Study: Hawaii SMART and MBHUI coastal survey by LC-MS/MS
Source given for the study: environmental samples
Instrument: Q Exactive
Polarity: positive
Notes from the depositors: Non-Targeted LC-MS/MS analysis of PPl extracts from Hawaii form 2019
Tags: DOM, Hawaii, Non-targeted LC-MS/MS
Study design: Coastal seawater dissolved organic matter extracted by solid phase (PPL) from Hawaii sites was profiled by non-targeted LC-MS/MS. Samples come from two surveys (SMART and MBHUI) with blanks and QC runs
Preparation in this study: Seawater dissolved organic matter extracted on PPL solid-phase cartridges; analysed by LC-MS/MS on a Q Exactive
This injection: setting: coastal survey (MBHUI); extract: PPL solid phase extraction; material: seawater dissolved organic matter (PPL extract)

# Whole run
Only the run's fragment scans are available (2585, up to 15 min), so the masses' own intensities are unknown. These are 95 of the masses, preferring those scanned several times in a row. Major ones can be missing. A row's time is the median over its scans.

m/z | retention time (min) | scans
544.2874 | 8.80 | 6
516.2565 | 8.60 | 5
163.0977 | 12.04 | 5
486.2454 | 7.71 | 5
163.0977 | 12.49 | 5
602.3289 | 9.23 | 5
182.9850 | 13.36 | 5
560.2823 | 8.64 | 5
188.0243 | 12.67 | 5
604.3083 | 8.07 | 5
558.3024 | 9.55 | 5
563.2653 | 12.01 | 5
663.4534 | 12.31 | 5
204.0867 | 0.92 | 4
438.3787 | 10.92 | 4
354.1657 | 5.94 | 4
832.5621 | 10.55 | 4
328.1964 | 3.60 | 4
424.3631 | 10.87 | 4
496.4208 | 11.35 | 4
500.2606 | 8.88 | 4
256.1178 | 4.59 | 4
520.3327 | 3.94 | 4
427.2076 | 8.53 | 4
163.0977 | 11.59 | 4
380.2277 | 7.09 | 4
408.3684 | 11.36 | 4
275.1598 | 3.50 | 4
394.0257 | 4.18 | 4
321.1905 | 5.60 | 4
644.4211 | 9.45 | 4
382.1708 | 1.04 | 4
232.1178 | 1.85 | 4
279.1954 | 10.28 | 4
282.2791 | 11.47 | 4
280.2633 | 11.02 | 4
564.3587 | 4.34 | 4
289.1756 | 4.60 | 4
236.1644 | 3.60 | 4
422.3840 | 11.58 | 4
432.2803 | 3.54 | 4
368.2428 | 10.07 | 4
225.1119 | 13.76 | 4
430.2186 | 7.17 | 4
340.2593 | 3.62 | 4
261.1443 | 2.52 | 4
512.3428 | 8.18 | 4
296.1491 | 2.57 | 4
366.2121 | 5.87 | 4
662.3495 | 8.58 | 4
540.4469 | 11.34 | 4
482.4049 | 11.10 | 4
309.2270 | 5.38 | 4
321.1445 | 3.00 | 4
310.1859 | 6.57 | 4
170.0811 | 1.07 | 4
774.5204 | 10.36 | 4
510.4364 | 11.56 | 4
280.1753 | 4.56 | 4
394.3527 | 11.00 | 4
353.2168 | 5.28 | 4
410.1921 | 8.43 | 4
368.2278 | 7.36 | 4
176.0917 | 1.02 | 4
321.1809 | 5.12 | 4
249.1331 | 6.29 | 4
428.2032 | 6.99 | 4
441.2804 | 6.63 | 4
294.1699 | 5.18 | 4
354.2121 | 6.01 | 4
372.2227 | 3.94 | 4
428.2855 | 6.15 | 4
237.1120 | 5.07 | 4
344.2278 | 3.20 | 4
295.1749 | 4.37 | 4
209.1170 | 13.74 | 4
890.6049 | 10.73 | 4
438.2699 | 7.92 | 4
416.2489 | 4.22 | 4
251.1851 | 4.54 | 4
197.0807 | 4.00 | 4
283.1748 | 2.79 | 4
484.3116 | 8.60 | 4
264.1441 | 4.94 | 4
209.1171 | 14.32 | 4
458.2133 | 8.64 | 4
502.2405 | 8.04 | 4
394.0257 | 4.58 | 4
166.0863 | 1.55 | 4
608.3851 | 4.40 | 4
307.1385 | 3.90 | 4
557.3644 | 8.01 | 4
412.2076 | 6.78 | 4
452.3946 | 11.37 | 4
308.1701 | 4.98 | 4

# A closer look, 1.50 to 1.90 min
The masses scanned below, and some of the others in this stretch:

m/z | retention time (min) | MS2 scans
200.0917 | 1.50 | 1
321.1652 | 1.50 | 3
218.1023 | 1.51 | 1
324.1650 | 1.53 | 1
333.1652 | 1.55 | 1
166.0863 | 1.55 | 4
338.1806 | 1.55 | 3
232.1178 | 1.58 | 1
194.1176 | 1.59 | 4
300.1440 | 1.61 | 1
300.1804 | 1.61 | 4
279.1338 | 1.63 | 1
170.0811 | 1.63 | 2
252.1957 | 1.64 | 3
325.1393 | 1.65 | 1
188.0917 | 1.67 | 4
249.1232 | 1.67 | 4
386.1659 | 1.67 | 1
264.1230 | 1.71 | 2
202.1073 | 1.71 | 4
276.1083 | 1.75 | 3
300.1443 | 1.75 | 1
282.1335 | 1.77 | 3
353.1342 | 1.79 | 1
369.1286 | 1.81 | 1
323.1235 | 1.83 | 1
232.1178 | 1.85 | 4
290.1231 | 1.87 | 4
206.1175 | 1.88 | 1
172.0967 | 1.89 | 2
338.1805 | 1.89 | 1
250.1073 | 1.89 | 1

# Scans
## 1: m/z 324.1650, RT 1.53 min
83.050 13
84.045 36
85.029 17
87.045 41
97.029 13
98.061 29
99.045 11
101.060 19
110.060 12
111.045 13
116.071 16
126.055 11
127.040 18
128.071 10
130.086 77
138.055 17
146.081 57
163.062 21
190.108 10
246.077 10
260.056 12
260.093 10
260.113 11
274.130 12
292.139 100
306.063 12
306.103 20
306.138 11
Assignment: Tentative composition C13H26NO8+.
Peak assignments:
  83.050: C5H7O+
  84.045: C4H6NO+
  85.029: C4H5O2+
  87.045: C4H7O2+
  97.029: C5H5O2+
  98.061: C5H8NO+
  99.045: C5H7O2+
  101.060: C5H9O2+
  110.060: C6H8NO+
  111.045: C6H7O2+
  116.071: C5H10NO2+
  126.055: C6H8NO2+
  127.040: C6H7O3+
  128.071: C6H10NO2+
  130.086: C6H12NO2+
  138.055: C7H8NO2+
  146.081: C6H12NO3+
  190.108: C8H16NO4+
  260.113: C11H18NO6+
  274.130: C12H20NO6+
  292.139: C12H22NO7+ loss of CH4O

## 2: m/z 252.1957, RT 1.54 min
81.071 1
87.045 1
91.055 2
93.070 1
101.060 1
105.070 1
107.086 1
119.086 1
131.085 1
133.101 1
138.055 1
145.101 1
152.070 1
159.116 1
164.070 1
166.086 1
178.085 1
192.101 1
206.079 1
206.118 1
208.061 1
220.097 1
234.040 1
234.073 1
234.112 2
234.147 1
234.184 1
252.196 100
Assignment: Ion formula C15H26NO2+; adduct and structure open.
Peak assignments:
  81.071: C6H9+
  87.045: C4H7O2+
  91.055: C7H7+
  93.070: C7H9+
  101.060: C5H9O2+
  105.070: C8H9+
  107.086: C8H11+
  119.086: C9H11+
  131.085: C10H11+
  133.101: C10H13+
  138.055: C7H8NO2+
  152.070: C8H10NO2+
  159.116: C12H15+
  166.086: C9H12NO2+ loss of C6H14
  252.196: C15H26NO2+ (precursor)

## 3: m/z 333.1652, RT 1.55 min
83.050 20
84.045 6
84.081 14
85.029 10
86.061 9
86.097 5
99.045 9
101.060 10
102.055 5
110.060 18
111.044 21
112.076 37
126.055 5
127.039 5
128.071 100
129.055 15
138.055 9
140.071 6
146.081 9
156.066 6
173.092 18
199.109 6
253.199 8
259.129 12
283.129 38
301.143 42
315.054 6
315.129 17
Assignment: Likely formula C14H24N2O7 ([M+H]+, ion C14H25N2O7+).
Peak assignments:
  83.050: C5H7O+
  84.045: C4H6NO+
  84.081: C5H10N+
  85.029: C4H5O2+
  86.061: C4H8NO+
  86.097: C5H12N+
  99.045: C5H7O2+
  101.060: C5H9O2+
  102.055: C4H8NO2+
  110.060: C6H8NO+
  111.044: C6H7O2+
  112.076: C6H10NO+
  126.055: C6H8NO2+
  127.039: C6H7O3+
  128.071: C6H10NO2+
  129.055: C6H9O3+
  138.055: C7H8NO2+
  140.071: C7H10NO2+
  146.081: C6H12NO3+
  156.066: C7H10NO3+
  173.092: C7H13N2O3+
  259.129: C11H19N2O5+ loss of C3H6O2
  283.129: C13H19N2O5+

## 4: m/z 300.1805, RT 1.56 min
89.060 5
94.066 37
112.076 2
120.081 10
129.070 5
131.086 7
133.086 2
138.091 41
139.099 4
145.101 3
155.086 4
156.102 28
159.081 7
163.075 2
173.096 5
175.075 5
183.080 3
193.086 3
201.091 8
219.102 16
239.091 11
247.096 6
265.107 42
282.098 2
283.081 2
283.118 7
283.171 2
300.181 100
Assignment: Ion formula C15H26NO5+; adduct and structure open.
Peak assignments:
  89.060: C4H9O2+
  94.066: C6H8N+
  112.076: C6H10NO+
  120.081: C8H10N+
  129.070: C10H9+
  131.086: C10H11+
  133.086: C6H13O3+
  138.091: C8H12NO+
  145.101: C11H13+
  155.086: C12H11+
  156.102: C8H14NO2+
  159.081: C11H11O+
  163.075: C10H11O2+
  173.096: C12H13O+
  183.080: C13H11O+
  201.091: C13H13O2+
  219.102: C13H15O3+
  300.181: C15H26NO5+ (precursor)

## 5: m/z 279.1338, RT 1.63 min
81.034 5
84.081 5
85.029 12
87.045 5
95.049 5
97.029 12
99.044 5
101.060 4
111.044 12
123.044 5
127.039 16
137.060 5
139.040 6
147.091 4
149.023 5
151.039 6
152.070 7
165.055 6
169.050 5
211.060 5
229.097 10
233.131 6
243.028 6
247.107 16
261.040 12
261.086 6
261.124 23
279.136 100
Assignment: Likely formula C14H18N2O4 ([M+H]+, ion C14H19N2O4+).
Peak assignments:
  81.034: C5H5O+
  84.081: C5H10N+
  85.029: C4H5O2+
  87.045: C4H7O2+
  95.049: C6H7O+
  97.029: C5H5O2+
  99.044: C5H7O2+
  101.060: C5H9O2+
  111.044: C6H7O2+
  123.044: C7H7O2+
  127.039: C6H7O3+
  137.060: C8H9O2+
  139.040: C7H7O3+
  147.091: C9H11N2+
  149.023: C8H5O3+
  151.039: C8H7O3+
  152.070: C8H10NO2+
  165.055: C9H9O3+
  169.050: C8H9O4+
  229.097: C13H13N2O2+
  261.124: C14H17N2O3+ loss of H2O
  279.136: C14H19N2O4+ (precursor)

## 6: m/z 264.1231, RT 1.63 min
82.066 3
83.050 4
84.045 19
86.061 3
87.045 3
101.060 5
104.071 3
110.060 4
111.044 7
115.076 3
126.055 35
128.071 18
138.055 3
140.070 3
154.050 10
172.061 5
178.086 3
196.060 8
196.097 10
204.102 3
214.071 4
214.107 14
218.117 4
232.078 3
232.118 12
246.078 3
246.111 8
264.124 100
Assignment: Ion formula C14H18NO4+; adduct and structure open.
Peak assignments:
  82.066: C5H8N+
  83.050: C5H7O+
  84.045: C4H6NO+
  86.061: C4H8NO+
  87.045: C4H7O2+
  101.060: C5H9O2+
  104.071: C4H10NO2+
  110.060: C6H8NO+
  111.044: C6H7O2+
  115.076: C6H11O2+
  126.055: C6H8NO2+
  128.071: C6H10NO2+
  138.055: C7H8NO2+
  140.070: C7H10NO2+
  154.050: C7H8NO3+
  172.061: C7H10NO4+ loss of C7H8
  178.086: C10H12NO2+ loss of C4H6O2
  196.060: C9H10NO4+ loss of C5H8
  196.097: C10H14NO3+ loss of C4H4O
  204.102: C12H14NO2+ loss of C2H4O2
  214.107: C10H16NO4+ loss of C4H2
  264.124: C14H18NO4+ (precursor)

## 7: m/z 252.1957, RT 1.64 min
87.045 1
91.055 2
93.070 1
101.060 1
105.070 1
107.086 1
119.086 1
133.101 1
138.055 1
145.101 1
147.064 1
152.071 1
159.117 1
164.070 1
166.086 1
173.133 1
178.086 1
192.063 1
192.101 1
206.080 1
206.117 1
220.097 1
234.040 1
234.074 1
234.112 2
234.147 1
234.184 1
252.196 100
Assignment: Ion formula C15H26NO2+; adduct and structure open.

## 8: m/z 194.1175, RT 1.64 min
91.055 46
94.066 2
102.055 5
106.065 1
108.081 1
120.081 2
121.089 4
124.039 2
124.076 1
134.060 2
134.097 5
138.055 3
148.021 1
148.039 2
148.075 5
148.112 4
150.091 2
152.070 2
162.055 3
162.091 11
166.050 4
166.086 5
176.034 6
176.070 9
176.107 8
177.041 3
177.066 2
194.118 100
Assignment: Likely formula C11H15NO2 ([M+H]+, ion C11H16NO2+).
Peak assignments:
  91.055: C7H7+
  94.066: C6H8N+
  102.055: C4H8NO2+ loss of C7H8
  120.081: C8H10N+ loss of C3H6O2
  134.060: C8H8NO+ loss of C3H8O
  134.097: C9H12N+ loss of C2H4O2
  138.055: C7H8NO2+ loss of C4H8
  148.075: C9H10NO+ loss of C2H6O
  148.112: C10H14N+ loss of CH2O2
  150.091: C9H12NO+ loss of C2H4O
  152.070: C8H10NO2+ loss of C3H6
  162.091: C10H12NO+ loss of CH4O
  176.107: C11H14NO+ loss of H2O
  194.118: C11H16NO2+ (precursor)

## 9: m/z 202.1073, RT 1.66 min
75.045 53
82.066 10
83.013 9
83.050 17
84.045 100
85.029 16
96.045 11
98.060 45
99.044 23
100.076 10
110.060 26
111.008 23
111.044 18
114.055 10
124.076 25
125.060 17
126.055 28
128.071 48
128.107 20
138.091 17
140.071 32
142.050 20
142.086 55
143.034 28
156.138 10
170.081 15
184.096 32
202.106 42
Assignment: Ion formula C9H16NO4+; adduct and structure open.
Peak assignments:
  75.045: C3H7O2+
  82.066: C5H8N+
  83.013: C4H3O2+
  83.050: C5H7O+
  84.045: C4H6NO+
  85.029: C4H5O2+
  96.045: C5H6NO+
  98.060: C5H8NO+
  99.044: C5H7O2+
  100.076: C5H10NO+
  110.060: C6H8NO+ loss of C3H8O3
  111.008: C5H3O3+
  111.044: C6H7O2+ loss of C3H9NO2
  114.055: C5H8NO2+ loss of C4H8O2
  124.076: C7H10NO+ loss of C2H6O3
  125.060: C7H9O2+ loss of C2H7NO2
  126.055: C6H8NO2+ loss of C3H8O2
  128.071: C6H10NO2+ loss of C3H6O2
  128.107: C7H14NO+ loss of C2H2O3
  138.091: C8H12NO+ loss of CH2O2 + H2O
  140.071: C7H10NO2+ loss of C2H6O2
  142.050: C6H8NO3+ loss of C3H8O
  142.086: C7H12NO2+ loss of C2H4O2
  143.034: C6H7O4+ loss of C3H9N
  170.081: C8H12NO3+ loss of CH4O

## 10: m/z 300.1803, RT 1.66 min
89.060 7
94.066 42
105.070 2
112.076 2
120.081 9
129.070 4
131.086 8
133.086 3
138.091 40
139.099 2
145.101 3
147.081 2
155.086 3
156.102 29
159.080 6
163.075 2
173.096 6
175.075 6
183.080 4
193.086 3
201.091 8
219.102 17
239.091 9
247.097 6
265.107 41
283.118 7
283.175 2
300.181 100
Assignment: Ion formula C15H26NO5+; adduct and structure open.
Peak assignments:
  89.060: C4H9O2+
  94.066: C6H8N+
  105.070: C8H9+
  112.076: C6H10NO+
  120.081: C8H10N+
  129.070: C10H9+
  131.086: C10H11+
  133.086: C6H13O3+
  138.091: C8H12NO+
  145.101: C11H13+
  147.081: C10H11O+
  155.086: C12H11+
  156.102: C8H14NO2+
  159.080: C11H11O+
  163.075: C10H11O2+
  173.096: C12H13O+
  183.080: C13H11O+
  201.091: C13H13O2+
  219.102: C13H15O3+
  300.181: C15H26NO5+ (precursor)

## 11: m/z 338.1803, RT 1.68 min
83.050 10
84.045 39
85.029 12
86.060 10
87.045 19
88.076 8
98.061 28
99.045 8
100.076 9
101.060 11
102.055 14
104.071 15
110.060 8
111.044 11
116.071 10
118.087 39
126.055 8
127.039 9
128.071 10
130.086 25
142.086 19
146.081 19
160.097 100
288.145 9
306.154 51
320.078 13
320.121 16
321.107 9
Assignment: Likely formula C14H27NO8 ([M+H]+, ion C14H28NO8+).
Peak assignments:
  83.050: C5H7O+
  84.045: C4H6NO+
  85.029: C4H5O2+
  86.060: C4H8NO+
  87.045: C4H7O2+
  88.076: C4H10NO+
  98.061: C5H8NO+
  99.045: C5H7O2+
  100.076: C5H10NO+
  101.060: C5H9O2+
  102.055: C4H8NO2+
  104.071: C4H10NO2+
  110.060: C6H8NO+
  111.044: C6H7O2+
  116.071: C5H10NO2+
  118.087: C5H12NO2+
  126.055: C6H8NO2+
  127.039: C6H7O3+
  128.071: C6H10NO2+
  130.086: C6H12NO2+
  142.086: C7H12NO2+
  146.081: C6H12NO3+
  160.097: C7H14NO3+
  288.145: C13H22NO6+

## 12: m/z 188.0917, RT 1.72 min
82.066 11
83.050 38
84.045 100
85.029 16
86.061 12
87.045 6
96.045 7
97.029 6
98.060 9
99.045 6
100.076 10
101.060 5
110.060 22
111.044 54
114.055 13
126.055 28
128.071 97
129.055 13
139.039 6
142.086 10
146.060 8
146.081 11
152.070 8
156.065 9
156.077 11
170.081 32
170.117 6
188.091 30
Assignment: Ion formula C8H14NO4+; adduct and structure open. Likely class: Organooxygen compounds.
Peak assignments:
  82.066: C5H8N+
  83.050: C5H7O+
  84.045: C4H6NO+
  85.029: C4H5O2+
  86.061: C4H8NO+
  87.045: C4H7O2+
  96.045: C5H6NO+ loss of C3H8O3
  97.029: C5H5O2+ loss of C3H9NO2
  98.060: C5H8NO+ loss of C3H6O3
  99.045: C5H7O2+ loss of C3H7NO2
  100.076: C5H10NO+ loss of C3H4O3
  101.060: C5H9O2+ loss of C3H5NO2
  110.060: C6H8NO+ loss of C2H6O3
  111.044: C6H7O2+ loss of C2H7NO2
  114.055: C5H8NO2+ loss of C3H6O2
  126.055: C6H8NO2+ loss of C2H6O2
  128.071: C6H10NO2+ loss of C2H4O2
  129.055: C6H9O3+ loss of C2H5NO
  139.039: C7H7O3+
  142.086: C7H12NO2+ loss of CH2O2
  146.081: C6H12NO3+ loss of C2H2O
  152.070: C8H10NO2+ loss of 2 H2O
  156.065: C7H10NO3+ loss of CH4O
  170.081: C8H12NO3+ loss of H2O
  188.091: C8H14NO4+ (precursor)

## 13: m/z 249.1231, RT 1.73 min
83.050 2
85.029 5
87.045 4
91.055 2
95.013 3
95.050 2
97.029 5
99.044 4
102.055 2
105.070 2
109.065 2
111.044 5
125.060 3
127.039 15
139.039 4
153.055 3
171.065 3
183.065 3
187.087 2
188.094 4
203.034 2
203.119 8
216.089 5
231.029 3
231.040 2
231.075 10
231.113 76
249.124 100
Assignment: Tentative composition C13H17N2O3+. This ion alone may not settle the call.
Peak assignments:
  85.029: C4H5O2+
  87.045: C4H7O2+
  97.029: C5H5O2+
  99.044: C5H7O2+
  111.044: C6H7O2+
  125.060: C7H9O2+
  127.039: C6H7O3+
  139.039: C7H7O3+
  203.119: C12H15N2O+ loss of CH2O2
  231.113: C13H15N2O2+ loss of H2O
  249.124: C13H17N2O3+ (precursor)

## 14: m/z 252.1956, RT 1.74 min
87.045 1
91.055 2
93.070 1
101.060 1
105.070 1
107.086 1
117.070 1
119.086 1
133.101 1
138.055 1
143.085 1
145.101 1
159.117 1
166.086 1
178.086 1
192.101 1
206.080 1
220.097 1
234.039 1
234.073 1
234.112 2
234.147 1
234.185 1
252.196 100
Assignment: Ion formula C15H26NO2+; adduct and structure open.
Peak assignments:
  87.045: C4H7O2+
  91.055: C7H7+
  93.070: C7H9+
  101.060: C5H9O2+
  105.070: C8H9+
  107.086: C8H11+
  117.070: C9H9+
  119.086: C9H11+
  133.101: C10H13+
  138.055: C7H8NO2+
  159.117: C12H15+
  166.086: C9H12NO2+ loss of C6H14
  252.196: C15H26NO2+ (precursor)

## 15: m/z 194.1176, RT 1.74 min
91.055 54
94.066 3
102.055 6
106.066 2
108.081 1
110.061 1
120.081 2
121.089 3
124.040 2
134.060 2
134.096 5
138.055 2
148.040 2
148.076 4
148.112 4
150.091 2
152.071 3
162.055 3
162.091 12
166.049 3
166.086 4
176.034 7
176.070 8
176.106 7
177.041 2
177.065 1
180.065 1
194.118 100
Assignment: Likely formula C11H15NO2 ([M+H]+, ion C11H16NO2+).
Peak assignments:
  91.055: C7H7+
  94.066: C6H8N+
  102.055: C4H8NO2+ loss of C7H8
  134.096: C9H12N+ loss of C2H4O2
  148.076: C9H10NO+ loss of C2H6O
  148.112: C10H14N+ loss of CH2O2
  152.071: C8H10NO2+ loss of C3H6
  162.091: C10H12NO+ loss of CH4O
  166.086: C9H12NO2+ loss of C2H4
  194.118: C11H16NO2+ (precursor)

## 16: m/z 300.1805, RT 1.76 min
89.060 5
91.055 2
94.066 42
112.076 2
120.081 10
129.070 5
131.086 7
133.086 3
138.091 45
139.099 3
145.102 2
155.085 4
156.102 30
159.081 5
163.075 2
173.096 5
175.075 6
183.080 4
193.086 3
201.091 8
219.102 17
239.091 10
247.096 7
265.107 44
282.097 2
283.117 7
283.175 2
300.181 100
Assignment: Ion formula C15H26NO5+; adduct and structure open.
Peak assignments:
  89.060: C4H9O2+
  91.055: C7H7+
  94.066: C6H8N+
  112.076: C6H10NO+
  120.081: C8H10N+
  129.070: C10H9+
  131.086: C10H11+
  133.086: C6H13O3+
  138.091: C8H12NO+
  145.102: C11H13+
  155.085: C12H11+
  156.102: C8H14NO2+
  159.081: C11H11O+
  163.075: C10H11O2+
  173.096: C12H13O+
  201.091: C13H13O2+
  219.102: C13H15O3+
  300.181: C15H26NO5+ (precursor)

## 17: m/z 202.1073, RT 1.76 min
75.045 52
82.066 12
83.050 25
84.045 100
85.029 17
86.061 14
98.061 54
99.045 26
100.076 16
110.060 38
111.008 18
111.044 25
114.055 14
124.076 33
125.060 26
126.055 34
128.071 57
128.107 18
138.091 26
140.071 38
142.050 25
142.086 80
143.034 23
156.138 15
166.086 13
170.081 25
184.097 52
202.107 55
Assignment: Ion formula C9H16NO4+; adduct and structure open.
Peak assignments:
  75.045: C3H7O2+
  82.066: C5H8N+
  83.050: C5H7O+
  84.045: C4H6NO+
  85.029: C4H5O2+
  86.061: C4H8NO+
  98.061: C5H8NO+
  99.045: C5H7O2+
  100.076: C5H10NO+
  110.060: C6H8NO+ loss of C3H8O3
  111.008: C5H3O3+
  111.044: C6H7O2+ loss of C3H9NO2
  114.055: C5H8NO2+ loss of C4H8O2
  124.076: C7H10NO+ loss of C2H6O3
  125.060: C7H9O2+ loss of C2H7NO2
  126.055: C6H8NO2+ loss of C3H8O2
  128.071: C6H10NO2+ loss of C3H6O2
  128.107: C7H14NO+ loss of C2H2O3
  138.091: C8H12NO+ loss of CH2O2 + H2O
  140.071: C7H10NO2+ loss of C2H6O2
  142.050: C6H8NO3+ loss of C3H8O
  142.086: C7H12NO2+ loss of C2H4O2
  143.034: C6H7O4+ loss of C3H9N
  166.086: C9H12NO2+ loss of 2 H2O
  170.081: C8H12NO3+ loss of CH4O
  184.097: C9H14NO3+ loss of H2O
  202.107: C9H16NO4+ (precursor)

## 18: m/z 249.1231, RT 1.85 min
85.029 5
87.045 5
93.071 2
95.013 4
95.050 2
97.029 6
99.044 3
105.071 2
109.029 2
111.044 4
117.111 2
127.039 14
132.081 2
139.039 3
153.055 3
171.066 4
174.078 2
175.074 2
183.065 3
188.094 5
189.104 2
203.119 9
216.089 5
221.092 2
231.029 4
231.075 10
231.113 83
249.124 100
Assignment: Tentative composition C13H17N2O3+. This ion alone may not settle the call.
Peak assignments:
  85.029: C4H5O2+
  87.045: C4H7O2+
  95.013: C5H3O2+
  97.029: C5H5O2+
  99.044: C5H7O2+
  111.044: C6H7O2+
  127.039: C6H7O3+
  139.039: C7H7O3+
  203.119: C12H15N2O+ loss of CH2O2
  231.113: C13H15N2O2+ loss of H2O
  249.124: C13H17N2O3+ (precursor)

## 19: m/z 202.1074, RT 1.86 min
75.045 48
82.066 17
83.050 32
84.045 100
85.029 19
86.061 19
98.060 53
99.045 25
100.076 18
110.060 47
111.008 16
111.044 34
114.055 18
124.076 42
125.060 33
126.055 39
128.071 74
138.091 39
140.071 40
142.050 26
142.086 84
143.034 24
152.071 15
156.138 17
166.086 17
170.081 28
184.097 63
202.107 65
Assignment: Ion formula C9H16NO4+; adduct and structure open.
Peak assignments:
  75.045: C3H7O2+
  82.066: C5H8N+
  83.050: C5H7O+
  84.045: C4H6NO+
  85.029: C4H5O2+
  86.061: C4H8NO+
  98.060: C5H8NO+
  99.045: C5H7O2+
  100.076: C5H10NO+
  110.060: C6H8NO+ loss of C3H8O3
  111.008: C5H3O3+
  111.044: C6H7O2+ loss of C3H9NO2
  114.055: C5H8NO2+ loss of C4H8O2
  124.076: C7H10NO+ loss of C2H6O3
  125.060: C7H9O2+ loss of C2H7NO2
  126.055: C6H8NO2+ loss of C3H8O2
  128.071: C6H10NO2+ loss of C3H6O2
  138.091: C8H12NO+ loss of CH2O2 + H2O
  140.071: C7H10NO2+ loss of C2H6O2
  142.050: C6H8NO3+ loss of C3H8O
  142.086: C7H12NO2+ loss of C2H4O2
  143.034: C6H7O4+ loss of C3H9N
  152.071: C8H10NO2+
  166.086: C9H12NO2+ loss of 2 H2O
  170.081: C8H12NO3+ loss of CH4O
  184.097: C9H14NO3+ loss of H2O
  202.107: C9H16NO4+ (precursor)

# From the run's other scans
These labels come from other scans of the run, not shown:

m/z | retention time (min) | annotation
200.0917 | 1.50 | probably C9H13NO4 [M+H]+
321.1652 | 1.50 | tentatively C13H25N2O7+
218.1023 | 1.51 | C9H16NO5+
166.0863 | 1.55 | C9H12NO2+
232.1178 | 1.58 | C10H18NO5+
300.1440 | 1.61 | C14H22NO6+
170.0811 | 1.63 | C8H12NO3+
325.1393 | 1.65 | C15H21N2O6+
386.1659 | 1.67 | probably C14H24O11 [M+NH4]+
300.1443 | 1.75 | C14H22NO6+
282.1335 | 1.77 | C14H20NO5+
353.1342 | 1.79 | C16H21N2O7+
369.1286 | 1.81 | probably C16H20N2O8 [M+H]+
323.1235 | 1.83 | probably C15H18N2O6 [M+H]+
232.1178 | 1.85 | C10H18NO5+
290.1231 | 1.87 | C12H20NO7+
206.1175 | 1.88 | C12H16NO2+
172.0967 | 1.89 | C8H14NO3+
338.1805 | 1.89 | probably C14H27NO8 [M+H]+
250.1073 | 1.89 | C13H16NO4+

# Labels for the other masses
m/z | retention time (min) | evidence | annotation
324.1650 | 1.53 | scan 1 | tentatively C13H26NO8+
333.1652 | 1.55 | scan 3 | probably C14H24N2O7 [M+H]+
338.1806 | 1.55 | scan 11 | probably C14H27NO8 [M+H]+
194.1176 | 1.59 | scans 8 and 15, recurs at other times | probably C11H15NO2 [M+H]+ (perhaps background, or a peak's tail)
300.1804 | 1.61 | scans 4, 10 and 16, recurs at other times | C15H26NO5+ (perhaps background, or a peak's tail)
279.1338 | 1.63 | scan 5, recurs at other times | probably C14H18N2O4 [M+H]+ (perhaps background, or a peak's tail)
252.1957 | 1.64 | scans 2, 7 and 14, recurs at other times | C15H26NO2+ (perhaps background, or a peak's tail)
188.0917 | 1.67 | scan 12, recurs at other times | C8H14NO4+ (perhaps background, or a peak's tail)
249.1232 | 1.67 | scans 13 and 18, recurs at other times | tentatively C13H17N2O3+ (perhaps background, or a peak's tail)
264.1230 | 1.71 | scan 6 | C14H18NO4+
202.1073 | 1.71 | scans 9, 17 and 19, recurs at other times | C9H16NO4+ (perhaps background, or a peak's tail)
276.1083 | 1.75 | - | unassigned